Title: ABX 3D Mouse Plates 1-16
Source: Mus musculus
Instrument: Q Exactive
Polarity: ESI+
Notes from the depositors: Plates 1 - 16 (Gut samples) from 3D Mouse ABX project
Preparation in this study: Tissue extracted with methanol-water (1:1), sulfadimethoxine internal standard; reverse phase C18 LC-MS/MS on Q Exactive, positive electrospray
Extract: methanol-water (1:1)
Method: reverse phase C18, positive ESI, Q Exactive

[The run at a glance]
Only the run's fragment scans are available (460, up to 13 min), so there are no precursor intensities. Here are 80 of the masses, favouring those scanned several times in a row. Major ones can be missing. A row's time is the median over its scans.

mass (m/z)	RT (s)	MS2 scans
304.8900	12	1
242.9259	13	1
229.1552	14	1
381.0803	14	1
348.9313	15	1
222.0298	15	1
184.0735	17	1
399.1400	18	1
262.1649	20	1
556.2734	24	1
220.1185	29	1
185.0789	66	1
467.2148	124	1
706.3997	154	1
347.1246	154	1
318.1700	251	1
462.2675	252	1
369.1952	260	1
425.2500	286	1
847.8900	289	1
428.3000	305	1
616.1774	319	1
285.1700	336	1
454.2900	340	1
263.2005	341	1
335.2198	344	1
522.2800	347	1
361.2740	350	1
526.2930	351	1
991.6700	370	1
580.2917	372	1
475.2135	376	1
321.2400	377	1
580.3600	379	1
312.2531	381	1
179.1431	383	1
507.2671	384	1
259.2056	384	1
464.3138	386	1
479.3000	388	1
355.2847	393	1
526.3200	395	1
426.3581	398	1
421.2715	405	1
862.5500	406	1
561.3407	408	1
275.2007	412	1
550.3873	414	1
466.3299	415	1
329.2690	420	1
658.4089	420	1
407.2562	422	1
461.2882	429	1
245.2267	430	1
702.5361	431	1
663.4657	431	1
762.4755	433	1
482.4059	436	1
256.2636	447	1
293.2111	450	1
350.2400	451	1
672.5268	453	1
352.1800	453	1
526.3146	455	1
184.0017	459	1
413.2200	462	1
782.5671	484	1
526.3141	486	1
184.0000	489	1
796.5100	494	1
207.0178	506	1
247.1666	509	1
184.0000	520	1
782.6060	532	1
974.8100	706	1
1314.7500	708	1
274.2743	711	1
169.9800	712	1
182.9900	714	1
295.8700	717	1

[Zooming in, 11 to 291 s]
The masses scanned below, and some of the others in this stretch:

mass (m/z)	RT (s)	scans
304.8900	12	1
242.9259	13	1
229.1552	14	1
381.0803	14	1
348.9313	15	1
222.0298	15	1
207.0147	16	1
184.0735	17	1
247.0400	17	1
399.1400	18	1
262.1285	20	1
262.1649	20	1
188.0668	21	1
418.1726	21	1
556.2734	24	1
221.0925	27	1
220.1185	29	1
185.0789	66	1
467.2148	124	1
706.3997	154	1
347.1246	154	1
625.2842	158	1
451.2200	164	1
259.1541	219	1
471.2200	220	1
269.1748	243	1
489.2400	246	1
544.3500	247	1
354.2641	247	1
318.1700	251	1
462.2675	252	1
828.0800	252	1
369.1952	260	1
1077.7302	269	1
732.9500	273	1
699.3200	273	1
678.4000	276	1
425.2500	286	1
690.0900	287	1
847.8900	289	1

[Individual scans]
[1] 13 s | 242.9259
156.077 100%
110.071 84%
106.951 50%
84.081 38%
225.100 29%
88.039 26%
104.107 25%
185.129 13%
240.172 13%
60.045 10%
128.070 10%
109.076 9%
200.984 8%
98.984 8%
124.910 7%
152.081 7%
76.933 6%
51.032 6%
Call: No formula scored well. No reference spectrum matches.

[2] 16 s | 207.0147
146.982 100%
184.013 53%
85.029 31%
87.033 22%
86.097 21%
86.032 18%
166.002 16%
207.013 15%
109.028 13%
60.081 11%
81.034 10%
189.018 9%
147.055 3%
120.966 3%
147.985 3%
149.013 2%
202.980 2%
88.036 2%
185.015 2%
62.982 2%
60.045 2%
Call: No formula scored well. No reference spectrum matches.

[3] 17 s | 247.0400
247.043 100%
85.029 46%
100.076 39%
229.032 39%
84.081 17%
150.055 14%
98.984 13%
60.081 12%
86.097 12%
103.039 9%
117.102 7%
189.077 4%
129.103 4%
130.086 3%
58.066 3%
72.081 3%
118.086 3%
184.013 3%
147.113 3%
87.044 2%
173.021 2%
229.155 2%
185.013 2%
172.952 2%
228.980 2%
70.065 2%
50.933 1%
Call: Low-mass fragments fit 103.039 C4H7O3+, 100.076 C5H10NO+, 85.029 C4H5O2+, 84.081 C5H10N+, 58.066 C3H8N+. Possible markers: 85.029 (the acylcarnitine marker), 84.081 (lysine or pipecolate immonium). No formula scored well. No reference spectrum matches.

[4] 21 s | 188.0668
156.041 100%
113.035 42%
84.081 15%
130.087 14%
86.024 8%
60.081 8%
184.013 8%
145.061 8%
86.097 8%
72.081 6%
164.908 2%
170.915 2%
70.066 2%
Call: Neutral losses: CH4O to 156.041, C2H5NO2 to 113.035. C6H10N3O4+; most likely C6H9N3O4 as [M+H]+. No structure assigned.
Structure candidates for C6H9N3O4 [M+H]+, most likely first: COCCn1c(=O)[nH]c(=O)[nH]c1=O (in silico), p=17% | something else, p=83%

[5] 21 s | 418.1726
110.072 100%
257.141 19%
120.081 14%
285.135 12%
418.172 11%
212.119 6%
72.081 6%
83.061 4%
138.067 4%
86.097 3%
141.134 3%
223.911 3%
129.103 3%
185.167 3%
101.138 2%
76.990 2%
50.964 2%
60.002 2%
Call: Likely NC(Cc1cnc[nH]1)C(=O)NC(Cc1ccccc1)C(=O)NC(CC(=O)O)C(=O)O or a close isomer (C19H23N5O6, [M+H]+). Class: Polypeptides.

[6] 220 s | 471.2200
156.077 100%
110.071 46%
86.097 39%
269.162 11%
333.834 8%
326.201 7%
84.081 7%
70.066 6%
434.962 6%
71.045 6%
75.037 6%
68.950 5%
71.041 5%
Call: C19H31N6O8+; most likely C19H30N6O8 as [M+H]+. No structure assigned. Class: Polypeptides.
Structure candidates for C19H30N6O8 [M+H]+, most likely first: CC(C)CC(NC(=O)C(CC(=O)O)NC(=O)C(N)CO)C(=O)NC(Cc1cnc[nH]1)C(=O)O (in silico), p=5% | CCC(C)C(NC(=O)C(CC(=O)O)NC(=O)C(N)CO)C(=O)NC(Cc1cnc[nH]1)C(=O)O (in silico), p=5% | something else, p=90%

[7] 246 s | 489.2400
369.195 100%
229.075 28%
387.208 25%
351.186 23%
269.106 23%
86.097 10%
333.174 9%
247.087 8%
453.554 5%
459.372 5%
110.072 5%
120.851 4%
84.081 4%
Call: Low-mass fragments fit 86.097 C5H12N+. Candidate ion formulas, none certain: C29H33N2O5+ 0.09. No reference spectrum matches.

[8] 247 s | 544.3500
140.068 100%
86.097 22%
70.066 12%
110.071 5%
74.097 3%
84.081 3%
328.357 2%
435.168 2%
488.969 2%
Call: Low-mass fragments fit 86.097 C5H12N+, 70.066 C4H8N+. Possible markers: 86.097 (leucine or isoleucine immonium). No formula scored well. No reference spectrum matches.

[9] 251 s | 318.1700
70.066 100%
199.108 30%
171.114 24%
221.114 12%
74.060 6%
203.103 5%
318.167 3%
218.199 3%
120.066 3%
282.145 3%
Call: Composition C18H24NO4+; not identified further. This scan alone may not settle the call.

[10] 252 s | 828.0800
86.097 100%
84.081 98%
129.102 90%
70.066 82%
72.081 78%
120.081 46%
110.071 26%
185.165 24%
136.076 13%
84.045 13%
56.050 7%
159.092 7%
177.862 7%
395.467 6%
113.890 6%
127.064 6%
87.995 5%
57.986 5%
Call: Low-mass fragments fit 129.102 C6H13N2O+, 86.097 C5H12N+, 84.081 C5H10N+, 72.081 C4H10N+, 70.066 C4H8N+. Possible markers: 86.097 (leucine or isoleucine immonium), 84.081 (lysine or pipecolate immonium), 70.066 (proline immonium). No formula scored well. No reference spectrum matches.

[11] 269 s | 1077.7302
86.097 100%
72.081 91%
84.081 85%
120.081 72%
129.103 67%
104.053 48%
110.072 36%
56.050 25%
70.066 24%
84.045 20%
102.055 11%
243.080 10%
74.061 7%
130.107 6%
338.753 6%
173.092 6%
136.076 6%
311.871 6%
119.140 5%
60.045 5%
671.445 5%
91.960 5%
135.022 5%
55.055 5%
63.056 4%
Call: Low-mass fragments fit 129.103 C6H13N2O+, 120.081 C8H10N+, 86.097 C5H12N+, 84.081 C5H10N+, 72.081 C4H10N+. Possible markers: 120.081 (phenylalanine immonium), 86.097 (leucine or isoleucine immonium), 84.081 (lysine or pipecolate immonium). No formula scored well. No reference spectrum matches.

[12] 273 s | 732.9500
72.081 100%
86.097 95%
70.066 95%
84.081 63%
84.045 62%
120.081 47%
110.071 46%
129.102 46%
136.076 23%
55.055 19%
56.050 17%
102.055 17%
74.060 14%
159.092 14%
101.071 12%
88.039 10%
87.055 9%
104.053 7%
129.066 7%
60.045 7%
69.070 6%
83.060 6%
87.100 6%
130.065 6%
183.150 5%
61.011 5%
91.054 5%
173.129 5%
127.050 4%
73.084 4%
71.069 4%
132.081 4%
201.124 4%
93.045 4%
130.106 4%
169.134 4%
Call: Low-mass fragments fit 86.097 C5H12N+, 84.081 C5H10N+, 84.045 C4H6NO+, 72.081 C4H10N+, 70.066 C4H8N+. Possible markers: 86.097 (leucine or isoleucine immonium), 84.081 (lysine or pipecolate immonium), 84.045 (glutamate or glutamine fragment). No formula scored well. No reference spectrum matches.

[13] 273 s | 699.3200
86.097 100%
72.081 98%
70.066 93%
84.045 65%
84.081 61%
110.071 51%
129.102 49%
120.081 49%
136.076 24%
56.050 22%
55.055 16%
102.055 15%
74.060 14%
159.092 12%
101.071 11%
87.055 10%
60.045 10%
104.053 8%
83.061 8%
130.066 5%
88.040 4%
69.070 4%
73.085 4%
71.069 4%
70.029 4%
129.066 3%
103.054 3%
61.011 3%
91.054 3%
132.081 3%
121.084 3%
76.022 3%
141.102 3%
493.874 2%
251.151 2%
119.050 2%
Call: Low-mass fragments fit 86.097 C5H12N+, 84.081 C5H10N+, 84.045 C4H6NO+, 72.081 C4H10N+, 70.066 C4H8N+. Possible markers: 86.097 (leucine or isoleucine immonium), 84.081 (lysine or pipecolate immonium), 84.045 (glutamate or glutamine fragment). No formula scored well. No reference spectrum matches.

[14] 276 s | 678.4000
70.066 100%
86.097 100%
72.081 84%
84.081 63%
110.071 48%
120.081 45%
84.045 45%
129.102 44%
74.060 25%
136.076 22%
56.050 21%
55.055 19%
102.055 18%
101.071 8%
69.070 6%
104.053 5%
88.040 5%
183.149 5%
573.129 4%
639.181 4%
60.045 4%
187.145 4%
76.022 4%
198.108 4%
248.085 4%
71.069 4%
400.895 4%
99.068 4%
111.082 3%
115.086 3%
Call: Low-mass fragments fit 110.071 C5H8N3+, 86.097 C5H12N+, 84.081 C5H10N+, 72.081 C4H10N+, 70.066 C4H8N+. Possible markers: 110.071 (histidine immonium), 86.097 (leucine or isoleucine immonium), 84.081 (lysine or pipecolate immonium). No formula scored well. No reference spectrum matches.

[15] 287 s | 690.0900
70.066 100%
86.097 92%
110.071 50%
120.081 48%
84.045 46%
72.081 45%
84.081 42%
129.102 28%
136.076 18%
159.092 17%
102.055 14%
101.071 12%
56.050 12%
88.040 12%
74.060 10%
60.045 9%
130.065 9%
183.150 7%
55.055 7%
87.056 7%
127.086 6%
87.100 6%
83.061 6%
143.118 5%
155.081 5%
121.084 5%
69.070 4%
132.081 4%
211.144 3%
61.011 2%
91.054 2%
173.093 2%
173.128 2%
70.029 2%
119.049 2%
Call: Low-mass fragments fit 120.081 C8H10N+, 110.071 C5H8N3+, 86.097 C5H12N+, 84.045 C4H6NO+, 70.066 C4H8N+. Possible markers: 120.081 (phenylalanine immonium), 110.071 (histidine immonium), 86.097 (leucine or isoleucine immonium). No formula scored well. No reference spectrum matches.

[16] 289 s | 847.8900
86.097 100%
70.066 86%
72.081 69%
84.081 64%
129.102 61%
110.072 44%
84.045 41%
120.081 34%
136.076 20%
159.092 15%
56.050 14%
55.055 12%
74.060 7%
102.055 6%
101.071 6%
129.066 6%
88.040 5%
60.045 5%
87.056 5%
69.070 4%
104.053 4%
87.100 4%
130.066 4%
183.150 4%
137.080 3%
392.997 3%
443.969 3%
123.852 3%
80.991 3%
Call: Low-mass fragments fit 129.102 C6H13N2O+, 86.097 C5H12N+, 84.081 C5H10N+, 72.081 C4H10N+, 70.066 C4H8N+. Possible markers: 86.097 (leucine or isoleucine immonium), 84.081 (lysine or pipecolate immonium), 70.066 (proline immonium). No formula scored well. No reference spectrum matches.

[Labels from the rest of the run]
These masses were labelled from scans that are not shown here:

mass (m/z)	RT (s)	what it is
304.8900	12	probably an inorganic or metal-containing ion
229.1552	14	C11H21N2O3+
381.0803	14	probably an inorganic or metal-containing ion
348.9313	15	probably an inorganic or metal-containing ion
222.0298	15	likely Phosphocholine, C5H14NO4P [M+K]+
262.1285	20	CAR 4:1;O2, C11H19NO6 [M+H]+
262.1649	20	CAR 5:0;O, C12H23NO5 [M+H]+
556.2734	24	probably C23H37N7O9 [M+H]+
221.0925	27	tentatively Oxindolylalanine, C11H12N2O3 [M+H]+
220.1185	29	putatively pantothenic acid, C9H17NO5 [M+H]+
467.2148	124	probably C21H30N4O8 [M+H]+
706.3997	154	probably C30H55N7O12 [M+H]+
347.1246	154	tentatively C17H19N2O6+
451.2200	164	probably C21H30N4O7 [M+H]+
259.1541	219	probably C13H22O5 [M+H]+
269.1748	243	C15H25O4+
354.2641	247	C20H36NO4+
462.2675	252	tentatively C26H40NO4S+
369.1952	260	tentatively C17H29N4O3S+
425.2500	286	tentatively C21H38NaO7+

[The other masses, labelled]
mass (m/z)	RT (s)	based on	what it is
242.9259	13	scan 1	unassigned
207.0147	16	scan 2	unassigned
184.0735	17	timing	probably [M+H]+ of the molecule that gives 222.0298 (likely Phosphocholine)
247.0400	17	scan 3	unassigned
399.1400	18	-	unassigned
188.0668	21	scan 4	probably C6H9N3O4 [M+H]+
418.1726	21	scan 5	likely NC(Cc1cnc[nH]1)C(=O)NC(Cc1ccccc1)C(=O)NC(CC(=O)O)C(=O)O or an isomer, C19H23N5O6 [M+H]+
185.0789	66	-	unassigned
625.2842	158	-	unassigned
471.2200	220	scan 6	probably C19H30N6O8 [M+H]+
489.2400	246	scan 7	unassigned
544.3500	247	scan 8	unassigned
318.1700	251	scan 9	probably C18H24NO4+
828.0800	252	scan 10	unassigned
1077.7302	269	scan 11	unassigned
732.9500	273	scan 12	unassigned
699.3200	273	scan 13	unassigned
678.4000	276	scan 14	unassigned
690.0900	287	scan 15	unassigned
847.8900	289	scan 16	unassigned

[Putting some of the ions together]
- At 15 s, 2 masses probably come from one molecule, likely Phosphocholine (C5H14NO4P): 222.0298 [M+K]+ and 184.0735 [M+H]+.